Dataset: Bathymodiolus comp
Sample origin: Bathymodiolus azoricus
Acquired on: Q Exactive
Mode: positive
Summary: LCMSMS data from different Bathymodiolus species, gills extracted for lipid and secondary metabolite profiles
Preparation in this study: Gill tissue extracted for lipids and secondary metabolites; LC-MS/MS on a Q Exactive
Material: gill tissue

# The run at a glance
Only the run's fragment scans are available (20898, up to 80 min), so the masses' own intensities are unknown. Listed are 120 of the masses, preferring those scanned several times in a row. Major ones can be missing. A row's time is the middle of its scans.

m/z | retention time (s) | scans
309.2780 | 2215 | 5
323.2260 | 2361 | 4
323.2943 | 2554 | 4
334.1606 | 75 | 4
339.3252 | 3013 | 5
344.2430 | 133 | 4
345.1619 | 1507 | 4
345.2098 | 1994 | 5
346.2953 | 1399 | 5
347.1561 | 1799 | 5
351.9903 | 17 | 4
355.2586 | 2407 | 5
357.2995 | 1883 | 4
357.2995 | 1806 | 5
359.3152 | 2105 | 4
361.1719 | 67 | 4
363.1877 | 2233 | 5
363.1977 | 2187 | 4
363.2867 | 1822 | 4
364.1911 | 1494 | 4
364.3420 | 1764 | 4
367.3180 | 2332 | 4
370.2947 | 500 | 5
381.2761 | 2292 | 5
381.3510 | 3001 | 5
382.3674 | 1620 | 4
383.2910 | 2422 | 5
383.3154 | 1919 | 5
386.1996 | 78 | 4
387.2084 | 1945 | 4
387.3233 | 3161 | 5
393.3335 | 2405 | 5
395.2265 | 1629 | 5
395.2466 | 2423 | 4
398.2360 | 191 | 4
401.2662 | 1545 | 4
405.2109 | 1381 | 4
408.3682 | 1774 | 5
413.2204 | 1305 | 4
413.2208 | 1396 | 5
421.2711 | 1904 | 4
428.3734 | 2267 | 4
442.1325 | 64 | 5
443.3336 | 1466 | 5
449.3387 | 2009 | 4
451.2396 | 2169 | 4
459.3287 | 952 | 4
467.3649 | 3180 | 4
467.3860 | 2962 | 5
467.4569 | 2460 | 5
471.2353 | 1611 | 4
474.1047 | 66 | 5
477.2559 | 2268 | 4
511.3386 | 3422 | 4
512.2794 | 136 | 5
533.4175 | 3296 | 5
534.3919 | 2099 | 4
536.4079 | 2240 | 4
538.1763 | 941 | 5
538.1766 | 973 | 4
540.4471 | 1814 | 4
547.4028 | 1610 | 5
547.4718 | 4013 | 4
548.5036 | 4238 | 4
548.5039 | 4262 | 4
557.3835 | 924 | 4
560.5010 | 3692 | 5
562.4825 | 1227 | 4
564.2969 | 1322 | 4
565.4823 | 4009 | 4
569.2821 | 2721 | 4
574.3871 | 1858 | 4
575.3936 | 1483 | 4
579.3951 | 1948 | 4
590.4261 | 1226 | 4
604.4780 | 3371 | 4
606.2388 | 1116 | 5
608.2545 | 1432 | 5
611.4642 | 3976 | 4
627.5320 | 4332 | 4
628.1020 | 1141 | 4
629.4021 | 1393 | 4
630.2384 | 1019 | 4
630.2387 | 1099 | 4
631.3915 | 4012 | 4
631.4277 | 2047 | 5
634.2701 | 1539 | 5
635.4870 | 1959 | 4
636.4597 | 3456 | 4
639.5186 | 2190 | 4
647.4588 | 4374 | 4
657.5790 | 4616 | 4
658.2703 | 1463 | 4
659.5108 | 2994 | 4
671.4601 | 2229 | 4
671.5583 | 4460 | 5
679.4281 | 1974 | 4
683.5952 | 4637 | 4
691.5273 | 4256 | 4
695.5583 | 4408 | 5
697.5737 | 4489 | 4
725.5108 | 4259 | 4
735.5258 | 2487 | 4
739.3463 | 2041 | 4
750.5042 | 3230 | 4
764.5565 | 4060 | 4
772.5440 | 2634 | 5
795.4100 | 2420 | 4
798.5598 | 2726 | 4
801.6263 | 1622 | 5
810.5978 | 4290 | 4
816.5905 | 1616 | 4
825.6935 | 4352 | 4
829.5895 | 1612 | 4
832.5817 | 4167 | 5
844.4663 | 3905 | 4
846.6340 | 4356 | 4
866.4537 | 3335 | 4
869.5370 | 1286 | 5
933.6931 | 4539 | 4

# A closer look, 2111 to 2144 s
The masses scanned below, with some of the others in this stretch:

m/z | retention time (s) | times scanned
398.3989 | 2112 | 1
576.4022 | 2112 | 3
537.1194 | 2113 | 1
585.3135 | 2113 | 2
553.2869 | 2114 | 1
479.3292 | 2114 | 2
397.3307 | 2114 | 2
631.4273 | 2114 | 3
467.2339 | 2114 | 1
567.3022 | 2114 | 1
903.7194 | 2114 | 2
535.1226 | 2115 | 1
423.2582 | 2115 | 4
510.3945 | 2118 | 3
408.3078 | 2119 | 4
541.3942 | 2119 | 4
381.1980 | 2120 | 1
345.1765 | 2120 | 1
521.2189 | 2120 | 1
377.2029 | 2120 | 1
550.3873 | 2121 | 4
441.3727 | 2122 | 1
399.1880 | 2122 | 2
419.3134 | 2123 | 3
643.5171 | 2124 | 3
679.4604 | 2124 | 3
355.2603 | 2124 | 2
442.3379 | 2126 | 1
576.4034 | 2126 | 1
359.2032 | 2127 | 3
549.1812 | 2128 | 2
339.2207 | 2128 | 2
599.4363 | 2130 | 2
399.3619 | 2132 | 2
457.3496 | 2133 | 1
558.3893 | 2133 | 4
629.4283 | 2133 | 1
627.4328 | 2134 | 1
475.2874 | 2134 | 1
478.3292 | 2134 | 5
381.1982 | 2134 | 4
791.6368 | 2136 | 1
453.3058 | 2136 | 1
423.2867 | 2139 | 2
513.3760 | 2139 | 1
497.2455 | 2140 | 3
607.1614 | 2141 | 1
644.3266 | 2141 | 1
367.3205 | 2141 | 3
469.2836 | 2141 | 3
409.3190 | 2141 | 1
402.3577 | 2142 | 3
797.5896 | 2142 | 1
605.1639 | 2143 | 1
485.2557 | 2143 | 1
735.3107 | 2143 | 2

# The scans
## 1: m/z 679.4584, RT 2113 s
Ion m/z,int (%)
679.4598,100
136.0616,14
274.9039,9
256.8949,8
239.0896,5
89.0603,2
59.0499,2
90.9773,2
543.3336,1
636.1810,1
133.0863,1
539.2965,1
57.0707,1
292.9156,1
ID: Best ion formula, uncertain: C33H68NaO12+. Another ion of the same compound would help confirm this.

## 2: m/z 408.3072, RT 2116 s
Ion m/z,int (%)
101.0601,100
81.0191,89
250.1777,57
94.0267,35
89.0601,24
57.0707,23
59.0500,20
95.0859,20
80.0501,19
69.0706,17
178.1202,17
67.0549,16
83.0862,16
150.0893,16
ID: Small ions: 101.0601 C5H9O2+, 95.0859 C7H11+, 89.0601 C4H9O2+, 83.0862 C6H11+, 80.0501 C5H6N+, 69.0706 C5H9+, 67.0549 C5H7+, 57.0707 C4H9+. Often a marker: 89.0601 (polyethylene glycol unit); isomers are possible.

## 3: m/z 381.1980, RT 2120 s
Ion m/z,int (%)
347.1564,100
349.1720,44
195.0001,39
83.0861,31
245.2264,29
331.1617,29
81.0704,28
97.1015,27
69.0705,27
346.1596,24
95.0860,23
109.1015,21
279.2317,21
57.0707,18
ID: Losses from the precursor: CH4O to 349.1720. Small ions: 109.1015 C8H13+, 97.1015 C7H13+, 95.0860 C7H11+, 83.0861 C6H11+, 81.0704 C6H9+, 69.0705 C5H9+, 57.0707 C4H9+.

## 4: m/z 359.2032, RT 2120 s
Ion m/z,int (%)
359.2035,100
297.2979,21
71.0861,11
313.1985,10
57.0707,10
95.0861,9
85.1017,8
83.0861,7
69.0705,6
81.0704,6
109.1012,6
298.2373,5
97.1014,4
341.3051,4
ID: Losses from the precursor: CH2O2 to 313.1985. Small ions: 109.1012 C8H13+, 97.1014 C7H13+, 95.0861 C7H11+, 85.1017 C6H13+, 83.0861 C6H11+, 81.0704 C6H9+, 71.0861 C5H11+, 69.0705 C5H9+, 57.0707 C4H9+.

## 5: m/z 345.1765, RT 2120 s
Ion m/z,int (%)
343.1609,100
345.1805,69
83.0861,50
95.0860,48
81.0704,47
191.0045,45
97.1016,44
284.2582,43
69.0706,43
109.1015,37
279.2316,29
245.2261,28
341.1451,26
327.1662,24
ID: Losses from the precursor: H2O to 327.1662. Ranked ion formulas (unconfirmed): C14H25N4O6+, score 0.73. Top candidate: [M+H]+ of C14H24N4O6. If C14H25N4O6+: fragment formulas: 327.1662 C14H23N4O5+, 109.1015 C8H13+, 97.1016 C7H13+, 95.0860 C7H11+, 83.0861 C6H11+, 81.0704 C6H9+, 69.0706 C5H9+.

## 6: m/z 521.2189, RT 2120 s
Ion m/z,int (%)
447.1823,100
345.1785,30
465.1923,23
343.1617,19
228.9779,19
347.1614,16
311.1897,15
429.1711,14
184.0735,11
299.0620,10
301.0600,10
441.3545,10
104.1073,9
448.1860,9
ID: Small ions: 104.1073 C5H14NO+.

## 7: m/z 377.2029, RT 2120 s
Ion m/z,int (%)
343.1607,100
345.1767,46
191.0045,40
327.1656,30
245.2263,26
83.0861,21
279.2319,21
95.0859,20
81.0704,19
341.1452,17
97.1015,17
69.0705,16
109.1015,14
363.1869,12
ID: Losses from the precursor: CH4O to 345.1767. Small ions: 109.1015 C8H13+, 97.1015 C7H13+, 95.0859 C7H11+, 83.0861 C6H11+, 81.0704 C6H9+, 69.0705 C5H9+.

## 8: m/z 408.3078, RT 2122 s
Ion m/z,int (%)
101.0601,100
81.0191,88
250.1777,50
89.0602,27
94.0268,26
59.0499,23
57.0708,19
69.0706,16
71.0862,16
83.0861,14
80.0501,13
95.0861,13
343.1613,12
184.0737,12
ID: Small ions: 101.0601 C5H9O2+, 95.0861 C7H11+, 89.0602 C4H9O2+, 83.0861 C6H11+, 80.0501 C5H6N+, 71.0862 C5H11+, 69.0706 C5H9+, 59.0499 C3H7O+. Often a marker: 89.0602 (polyethylene glycol unit); isomers are possible.

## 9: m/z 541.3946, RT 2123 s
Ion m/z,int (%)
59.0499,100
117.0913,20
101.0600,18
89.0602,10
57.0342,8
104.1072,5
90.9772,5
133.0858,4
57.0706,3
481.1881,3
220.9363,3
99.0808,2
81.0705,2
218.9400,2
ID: [M+H]+ of C27H56O10; best candidate, uncertain: PPG (9), CC(O)COC(C)COC(C)COC(C)COC(C)COC(C)COC(C)COC(C)COC(C)CO. Class: Organooxygen compounds.
Peaks: 133.0858 C6H13O3+ | 117.0913 C6H13O2+ | 101.0600 C5H9O2+ | 89.0602 C4H9O2+ | 59.0499 C3H7O+ | 57.0342 C3H5O+
Possible structures for C27H56O10 [M+H]+ (probability): PPG (9), CC(O)COC(C)COC(C)COC(C)COC(C)COC(C)COC(C)COC(C)COC(C)CO, p=61% | not listed, p=39%

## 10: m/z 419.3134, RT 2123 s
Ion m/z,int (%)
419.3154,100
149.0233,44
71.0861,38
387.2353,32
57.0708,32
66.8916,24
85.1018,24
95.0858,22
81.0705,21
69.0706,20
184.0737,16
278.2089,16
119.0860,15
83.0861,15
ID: Small ions: 119.0860 C9H11+, 95.0858 C7H11+, 85.1018 C6H13+, 83.0861 C6H11+, 81.0705 C6H9+, 71.0861 C5H11+, 69.0706 C5H9+.

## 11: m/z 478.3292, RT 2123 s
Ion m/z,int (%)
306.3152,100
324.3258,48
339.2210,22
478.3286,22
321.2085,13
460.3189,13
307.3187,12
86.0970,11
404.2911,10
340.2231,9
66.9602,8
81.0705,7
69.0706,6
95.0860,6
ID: Tentatively the lipid LPE O-19:2 (C24H48NO6P, [M+H]+).
Peaks: 478.3286 C24H49NO6P+ precursor | 460.3189 C24H47NO5P+ (H2O lost) | 324.3258 C21H42NO+ (C3H7O5P lost) | 306.3152 C21H40N+ (C3H9O6P lost) | 95.0860 C7H11+ | 86.0970 C5H12N+ | 81.0705 C6H9+ | 69.0706 C5H9+

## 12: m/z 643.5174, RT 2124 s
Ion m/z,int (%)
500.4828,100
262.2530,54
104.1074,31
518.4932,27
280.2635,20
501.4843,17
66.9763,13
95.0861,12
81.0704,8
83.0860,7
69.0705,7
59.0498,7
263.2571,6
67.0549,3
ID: Tentatively CCCCCCCCCC=CCCC=CC(O)C(COP(=O)(O)CCN)NC(=O)CCCCCCCCCCCCCCC or a related isomer (C36H71N2O5P, [M+H]+). Class: Sphingolipids.
Peaks: 518.4932 C34H64NO2+ (C2H8NO3P lost) | 500.4828 C34H62NO+ | 280.2635 C18H34NO+ | 262.2530 C18H32N+ | 104.1074 C5H14NO+ | 95.0861 C7H11+ | 83.0860 C6H11+ | 81.0704 C6H9+ | 69.0705 C5H9+ | 59.0498 C3H7O+
Possible structures for C36H71N2O5P [M+H]+ (probability): CCCCCCCCCC=CCCC=CC(O)C(COP(=O)(O)CCN)NC(=O)CCCCCCCCCCCCCCC, p=37% | not listed, p=63%

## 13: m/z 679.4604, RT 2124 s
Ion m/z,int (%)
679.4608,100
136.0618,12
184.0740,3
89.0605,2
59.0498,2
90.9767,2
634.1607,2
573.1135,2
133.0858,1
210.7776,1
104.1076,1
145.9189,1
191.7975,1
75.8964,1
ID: The ion is C33H68NaO12+. Another ion of the same compound would help confirm this.

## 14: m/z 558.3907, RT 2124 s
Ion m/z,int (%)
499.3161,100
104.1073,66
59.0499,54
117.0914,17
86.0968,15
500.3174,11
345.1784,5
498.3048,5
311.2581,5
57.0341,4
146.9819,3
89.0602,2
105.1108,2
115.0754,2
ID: Ion C28H58NNaO6P+, likely [M+Na]+ of C28H58NO6P; structure open.
Peaks: 499.3161 C25H49NaO6P+ (C3H9N lost) | 311.2581 C19H35O3+ | 117.0914 C6H13O2+ | 104.1073 C5H14NO+ | 86.0968 C5H12N+ | 59.0499 C3H7O+ | 57.0341 C3H5O+
Possible structures for C28H58NO6P [M+Na]+ (probability): CCCCCCCCCCCCCCCCCCOCC(CP(=O)([O-])OCC[N+](C)(C)C)OC(C)=O, p=18% | 1-octadecyl-2-(1E-ethenyl)-glycero-3-phosphocholine, C=COC(COCCCCCCCCCCCCCCCCCC)COP(=O)([O-])OCC[N+](C)(C)C, p=13% | CCCCCCC=CCCCCCCCCCCCOCC(COP(=O)([O-])OCC[N+](C)(C)C)OC, p=5% | not listed, p=64%

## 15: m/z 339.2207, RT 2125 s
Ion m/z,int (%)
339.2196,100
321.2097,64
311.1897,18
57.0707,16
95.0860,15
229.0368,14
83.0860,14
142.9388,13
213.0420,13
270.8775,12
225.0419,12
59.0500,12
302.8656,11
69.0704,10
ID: Losses from the precursor: C2H4 to 311.1897. Small ions: 95.0860 C7H11+, 83.0860 C6H11+, 69.0704 C5H9+, 59.0500 C3H7O+.

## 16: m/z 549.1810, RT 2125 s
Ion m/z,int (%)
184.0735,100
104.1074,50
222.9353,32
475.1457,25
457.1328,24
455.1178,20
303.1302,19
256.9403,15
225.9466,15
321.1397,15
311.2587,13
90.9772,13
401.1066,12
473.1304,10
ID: Small ions: 104.1074 C5H14NO+. Often a marker: 104.1074 (choline); isomers are possible.

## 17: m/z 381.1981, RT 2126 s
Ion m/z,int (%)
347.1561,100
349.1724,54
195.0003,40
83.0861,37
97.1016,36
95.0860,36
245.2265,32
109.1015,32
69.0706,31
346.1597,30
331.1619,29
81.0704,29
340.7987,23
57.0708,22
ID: Losses from the precursor: CH4O to 349.1724. Small ions: 109.1015 C8H13+, 97.1016 C7H13+, 95.0860 C7H11+, 83.0861 C6H11+, 81.0704 C6H9+, 69.0706 C5H9+.

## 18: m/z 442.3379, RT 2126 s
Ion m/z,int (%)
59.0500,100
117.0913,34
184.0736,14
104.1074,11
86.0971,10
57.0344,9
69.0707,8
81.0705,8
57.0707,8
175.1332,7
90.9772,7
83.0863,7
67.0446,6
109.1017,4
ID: [M+NH4]+ of C21H44O8; probably PPG (7), CC(O)COC(C)COC(C)COC(C)COC(C)COC(C)COC(C)CO or a near isomer. Class: Organooxygen compounds.
Peaks: 175.1332 C9H19O3+ | 117.0913 C6H13O2+ | 109.1017 C8H13+ | 83.0863 C6H11+ | 81.0705 C6H9+ | 69.0707 C5H9+ | 59.0500 C3H7O+ | 57.0707 C4H9+ | 57.0344 C3H5O+
Possible structures for C21H44O8 [M+NH4]+ (probability): PPG (7), CC(O)COC(C)COC(C)COC(C)COC(C)COC(C)COC(C)CO, p=32% | CC(O)COCC(C)OCC(C)OCC(C)OCC(C)OCC(C)OCC(C)O, p=6% | not listed, p=62%

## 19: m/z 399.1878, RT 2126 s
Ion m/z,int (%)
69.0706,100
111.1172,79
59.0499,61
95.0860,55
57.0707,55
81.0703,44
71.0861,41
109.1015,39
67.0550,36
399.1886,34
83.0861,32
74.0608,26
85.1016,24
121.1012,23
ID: Small ions: 121.1012 C9H13+, 111.1172 C8H15+, 109.1015 C8H13+, 95.0860 C7H11+, 85.1016 C6H13+, 83.0861 C6H11+, 81.0703 C6H9+, 74.0608 C3H8NO+, 71.0861 C5H11+, 69.0706 C5H9+, 67.0550 C5H7+, 59.0499 C3H7O+, 57.0707 C4H9+.

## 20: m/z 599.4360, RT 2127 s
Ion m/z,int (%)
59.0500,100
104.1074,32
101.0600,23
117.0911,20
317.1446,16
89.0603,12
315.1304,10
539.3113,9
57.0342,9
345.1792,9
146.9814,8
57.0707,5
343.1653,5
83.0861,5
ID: Tentatively CC(O)COC(C)COC(C)COC(C)COC(C)COCC(C)OCC(C)OCC(C)OCC(C)OCC(C)O or a related isomer (C30H62O11, [M+H]+). Class: Organooxygen compounds.
Peaks: 317.1446 C11H25O10+ | 315.1304 C11H23O10+ | 117.0911 C6H13O2+ | 101.0600 C5H9O2+ | 89.0603 C4H9O2+ | 83.0861 C6H11+ | 59.0500 C3H7O+ | 57.0707 C4H9+ | 57.0342 C3H5O+

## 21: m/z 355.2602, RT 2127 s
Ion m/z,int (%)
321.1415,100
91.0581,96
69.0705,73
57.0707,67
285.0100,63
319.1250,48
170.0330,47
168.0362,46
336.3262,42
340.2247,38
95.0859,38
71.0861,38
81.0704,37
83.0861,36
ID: Small ions: 95.0859 C7H11+, 83.0861 C6H11+, 81.0704 C6H9+, 71.0861 C5H11+, 69.0705 C5H9+, 57.0707 C4H9+.

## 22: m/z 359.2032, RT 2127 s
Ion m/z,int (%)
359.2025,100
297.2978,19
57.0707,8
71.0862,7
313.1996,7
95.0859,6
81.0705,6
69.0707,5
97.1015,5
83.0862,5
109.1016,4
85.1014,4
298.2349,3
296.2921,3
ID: Losses from the precursor: CH2O2 to 313.1996. Small ions: 109.1016 C8H13+, 97.1015 C7H13+, 95.0859 C7H11+, 85.1014 C6H13+, 83.0862 C6H11+, 81.0705 C6H9+, 71.0862 C5H11+, 69.0707 C5H9+.

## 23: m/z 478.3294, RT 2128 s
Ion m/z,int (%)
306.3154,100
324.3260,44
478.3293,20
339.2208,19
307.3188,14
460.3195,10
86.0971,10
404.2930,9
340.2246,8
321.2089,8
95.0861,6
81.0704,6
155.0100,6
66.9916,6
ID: Tentatively the lipid LPE O-19:2 (C24H48NO6P, [M+H]+).
Peaks: 478.3293 C24H49NO6P+ precursor | 460.3195 C24H47NO5P+ (H2O lost) | 404.2930 C21H43NO4P+ (C3H6O2 lost) | 324.3260 C21H42NO+ (C3H7O5P lost) | 306.3154 C21H40N+ (C3H9O6P lost) | 155.0100 C3H8O5P+ | 95.0861 C7H11+ | 86.0971 C5H12N+ | 81.0704 C6H9+

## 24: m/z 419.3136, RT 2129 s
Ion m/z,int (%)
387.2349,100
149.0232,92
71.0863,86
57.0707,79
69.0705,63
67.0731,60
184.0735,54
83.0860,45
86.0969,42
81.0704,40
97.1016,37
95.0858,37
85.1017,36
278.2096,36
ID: Small ions: 97.1016 C7H13+, 95.0858 C7H11+, 86.0969 C5H12N+, 85.1017 C6H13+, 83.0860 C6H11+, 81.0704 C6H9+, 71.0863 C5H11+, 69.0705 C5H9+, 57.0707 C4H9+.

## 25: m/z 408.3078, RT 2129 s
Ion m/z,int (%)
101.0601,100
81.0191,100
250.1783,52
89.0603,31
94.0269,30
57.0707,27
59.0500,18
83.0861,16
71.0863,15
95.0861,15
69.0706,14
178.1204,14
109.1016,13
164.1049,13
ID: Small ions: 109.1016 C8H13+, 101.0601 C5H9O2+, 95.0861 C7H11+, 89.0603 C4H9O2+, 83.0861 C6H11+, 71.0863 C5H11+, 69.0706 C5H9+, 57.0707 C4H9+. Often a marker: 89.0603 (polyethylene glycol unit); isomers are possible.

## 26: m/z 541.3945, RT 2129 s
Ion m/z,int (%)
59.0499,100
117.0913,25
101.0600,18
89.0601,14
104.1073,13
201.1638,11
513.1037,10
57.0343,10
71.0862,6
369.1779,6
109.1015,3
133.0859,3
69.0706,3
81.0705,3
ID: [M+H]+ of C27H56O10; best candidate, uncertain: PPG (9), CC(O)COC(C)COC(C)COC(C)COC(C)COC(C)COC(C)COC(C)COC(C)CO.
Peaks: 201.1638 C15H21+ | 117.0913 C6H13O2+ | 101.0600 C5H9O2+ | 89.0601 C4H9O2+ | 71.0862 C5H11+ | 59.0499 C3H7O+ | 57.0343 C3H5O+
Possible structures for C27H56O10 [M+H]+ (probability): PPG (9), CC(O)COC(C)COC(C)COC(C)COC(C)COC(C)COC(C)COC(C)COC(C)CO, p=60% | not listed, p=40%

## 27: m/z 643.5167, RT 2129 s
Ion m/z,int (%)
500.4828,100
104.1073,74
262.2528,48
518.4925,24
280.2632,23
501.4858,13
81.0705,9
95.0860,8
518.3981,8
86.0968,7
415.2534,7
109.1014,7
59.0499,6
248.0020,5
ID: Tentatively CCCCCCCCCC=CCCC=CC(O)C(COP(=O)(O)CCN)NC(=O)CCCCCCCCCCCCCCC or a related isomer (C36H71N2O5P, [M+H]+). Class: Sphingolipids.
Peaks: 518.4925 C34H64NO2+ (C2H8NO3P lost) | 518.3981 C28H57NO5P+ (C8H15N lost) | 500.4828 C34H62NO+ | 280.2632 C18H34NO+ | 262.2528 C18H32N+ | 109.1014 C8H13+ | 104.1073 C5H14NO+ | 95.0860 C7H11+ | 86.0968 C5H12N+ | 81.0705 C6H9+ | 59.0499 C3H7O+
Possible structures for C36H71N2O5P [M+H]+ (probability): CCCCCCCCCC=CCCC=CC(O)C(COP(=O)(O)CCN)NC(=O)CCCCCCCCCCCCCCC, p=36% | not listed, p=64%

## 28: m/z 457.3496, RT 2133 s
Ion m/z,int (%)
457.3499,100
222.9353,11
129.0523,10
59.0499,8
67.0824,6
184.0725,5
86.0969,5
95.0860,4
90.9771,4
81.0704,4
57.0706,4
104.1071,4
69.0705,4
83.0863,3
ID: Small ions: 104.1071 C5H14NO+, 95.0860 C7H11+, 86.0969 C5H12N+, 83.0863 C6H11+, 81.0704 C6H9+, 69.0705 C5H9+, 59.0499 C3H7O+, 57.0706 C4H9+. Often a marker: 104.1071 (choline); isomers are possible.

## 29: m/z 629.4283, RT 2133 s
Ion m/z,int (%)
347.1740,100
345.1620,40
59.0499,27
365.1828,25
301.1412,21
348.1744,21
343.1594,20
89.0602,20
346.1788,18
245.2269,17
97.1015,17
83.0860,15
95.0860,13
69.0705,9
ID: Small ions: 97.1015 C7H13+, 95.0860 C7H11+, 89.0602 C4H9O2+, 83.0860 C6H11+, 69.0705 C5H9+, 59.0499 C3H7O+. Often a marker: 89.0602 (polyethylene glycol unit); isomers are possible.

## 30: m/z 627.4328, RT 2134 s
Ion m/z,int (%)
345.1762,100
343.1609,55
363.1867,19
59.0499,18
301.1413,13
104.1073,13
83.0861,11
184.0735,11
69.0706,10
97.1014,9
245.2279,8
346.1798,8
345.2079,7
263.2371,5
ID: Small ions: 104.1073 C5H14NO+, 97.1014 C7H13+, 83.0861 C6H11+, 69.0706 C5H9+, 59.0499 C3H7O+.

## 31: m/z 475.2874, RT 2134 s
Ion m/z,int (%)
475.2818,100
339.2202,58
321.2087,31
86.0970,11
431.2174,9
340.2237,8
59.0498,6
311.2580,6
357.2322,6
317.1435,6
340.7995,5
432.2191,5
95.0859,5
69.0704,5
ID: Small ions: 95.0859 C7H11+, 86.0970 C5H12N+, 69.0704 C5H9+, 59.0498 C3H7O+.

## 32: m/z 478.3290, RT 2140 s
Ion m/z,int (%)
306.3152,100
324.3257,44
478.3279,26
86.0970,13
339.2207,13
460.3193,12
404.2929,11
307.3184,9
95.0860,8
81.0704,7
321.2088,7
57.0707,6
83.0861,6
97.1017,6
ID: Tentatively the lipid LPE O-19:2 (C24H48NO6P, [M+H]+).
Peaks: 478.3279 C24H49NO6P+ precursor | 460.3193 C24H47NO5P+ (H2O lost) | 404.2929 C21H43NO4P+ (C3H6O2 lost) | 324.3257 C21H42NO+ (C3H7O5P lost) | 306.3152 C21H40N+ (C3H9O6P lost) | 97.1017 C7H13+ | 95.0860 C7H11+ | 86.0970 C5H12N+ | 83.0861 C6H11+ | 81.0704 C6H9+ | 57.0707 C4H9+

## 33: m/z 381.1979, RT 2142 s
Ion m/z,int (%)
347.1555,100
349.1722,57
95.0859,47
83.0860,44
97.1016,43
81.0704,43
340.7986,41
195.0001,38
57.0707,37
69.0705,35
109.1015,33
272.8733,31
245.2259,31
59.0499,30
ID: Losses from the precursor: CH4O to 349.1722. Small ions: 109.1015 C8H13+, 97.1016 C7H13+, 95.0859 C7H11+, 83.0860 C6H11+, 81.0704 C6H9+, 69.0705 C5H9+, 59.0499 C3H7O+, 57.0707 C4H9+.

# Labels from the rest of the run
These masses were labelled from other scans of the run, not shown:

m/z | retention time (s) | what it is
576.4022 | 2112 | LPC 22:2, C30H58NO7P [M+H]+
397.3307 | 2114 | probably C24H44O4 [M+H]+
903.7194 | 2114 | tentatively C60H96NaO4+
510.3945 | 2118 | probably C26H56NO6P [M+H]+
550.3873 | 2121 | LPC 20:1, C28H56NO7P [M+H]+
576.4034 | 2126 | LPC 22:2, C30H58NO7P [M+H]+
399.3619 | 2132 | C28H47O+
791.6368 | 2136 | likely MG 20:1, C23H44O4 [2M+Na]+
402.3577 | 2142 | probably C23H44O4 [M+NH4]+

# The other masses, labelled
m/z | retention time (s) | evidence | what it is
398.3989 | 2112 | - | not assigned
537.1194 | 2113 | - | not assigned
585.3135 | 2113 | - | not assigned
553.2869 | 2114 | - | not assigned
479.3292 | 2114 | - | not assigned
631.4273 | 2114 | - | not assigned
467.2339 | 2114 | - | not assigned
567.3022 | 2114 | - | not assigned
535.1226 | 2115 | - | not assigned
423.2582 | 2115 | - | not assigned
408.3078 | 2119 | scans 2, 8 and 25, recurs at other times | not assigned (perhaps background, or a peak's tail)
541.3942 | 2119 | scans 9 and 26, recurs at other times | tentatively PPG (9), C27H56O10 [M+H]+, usually a lab contaminant (perhaps background, or a peak's tail)
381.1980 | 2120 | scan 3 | not assigned
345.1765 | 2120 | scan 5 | not assigned
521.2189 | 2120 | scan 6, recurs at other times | not assigned (perhaps background, or a peak's tail)
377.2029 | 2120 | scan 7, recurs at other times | not assigned (perhaps background, or a peak's tail)
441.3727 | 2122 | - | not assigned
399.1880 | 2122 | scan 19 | not assigned
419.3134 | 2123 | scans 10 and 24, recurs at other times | not assigned (perhaps background, or a peak's tail)
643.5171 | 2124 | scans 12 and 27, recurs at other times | tentatively CCCCCCCCCC=CCCC=CC(O)C(COP(=O)(O)CCN)NC(=O)CCCCCCCCCCCCCCC or an isomer, C36H71N2O5P [M+H]+ (perhaps background, or a peak's tail)
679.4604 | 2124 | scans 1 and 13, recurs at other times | tentatively C33H68NaO12+ (perhaps background, or a peak's tail)
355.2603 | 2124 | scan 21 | not assigned
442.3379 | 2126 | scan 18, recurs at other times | likely PPG (7) or an isomer, C21H44O8 [M+NH4]+, usually a lab contaminant (perhaps background, or a peak's tail)
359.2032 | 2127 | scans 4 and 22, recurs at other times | not assigned (perhaps background, or a peak's tail)
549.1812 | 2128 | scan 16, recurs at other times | not assigned (perhaps background, or a peak's tail)
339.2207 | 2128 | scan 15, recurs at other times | not assigned (perhaps background, or a peak's tail)
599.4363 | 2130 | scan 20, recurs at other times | tentatively CC(O)COC(C)COC(C)COC(C)COC(C)COCC(C)OCC(C)OCC(C)OCC(C)OCC(C)O or an isomer, C30H62O11 [M+H]+, usually a lab contaminant (perhaps background, or a peak's tail)
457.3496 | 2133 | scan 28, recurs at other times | not assigned (perhaps background, or a peak's tail)
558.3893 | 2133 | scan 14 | probably C28H58NO6P [M+Na]+
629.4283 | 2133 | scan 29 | not assigned
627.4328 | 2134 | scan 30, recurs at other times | not assigned (perhaps background, or a peak's tail)
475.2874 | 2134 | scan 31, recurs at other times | not assigned (perhaps background, or a peak's tail)
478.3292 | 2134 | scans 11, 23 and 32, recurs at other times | tentatively LPE O-19:2, C24H48NO6P [M+H]+ (perhaps background, or a peak's tail)
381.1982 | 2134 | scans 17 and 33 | not assigned
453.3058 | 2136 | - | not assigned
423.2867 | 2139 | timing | probably [M+K]+ of the molecule that gives 791.6368 (likely MG 20:1)
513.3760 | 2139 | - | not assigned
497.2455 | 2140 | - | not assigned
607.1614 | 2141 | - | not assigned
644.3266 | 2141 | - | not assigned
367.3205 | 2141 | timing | probably [M+H-H2O]+ of the molecule that gives 791.6368 (likely MG 20:1)
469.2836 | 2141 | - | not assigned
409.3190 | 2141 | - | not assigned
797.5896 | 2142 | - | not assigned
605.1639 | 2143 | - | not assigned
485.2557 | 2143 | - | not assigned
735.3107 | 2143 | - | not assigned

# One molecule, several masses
- At 2136 s, 3 masses probably come from one molecule, likely MG 20:1 (C23H44O4): 791.6368 [2M+Na]+, 423.2867 [M+K]+ and 367.3205 [M+H-H2O]+.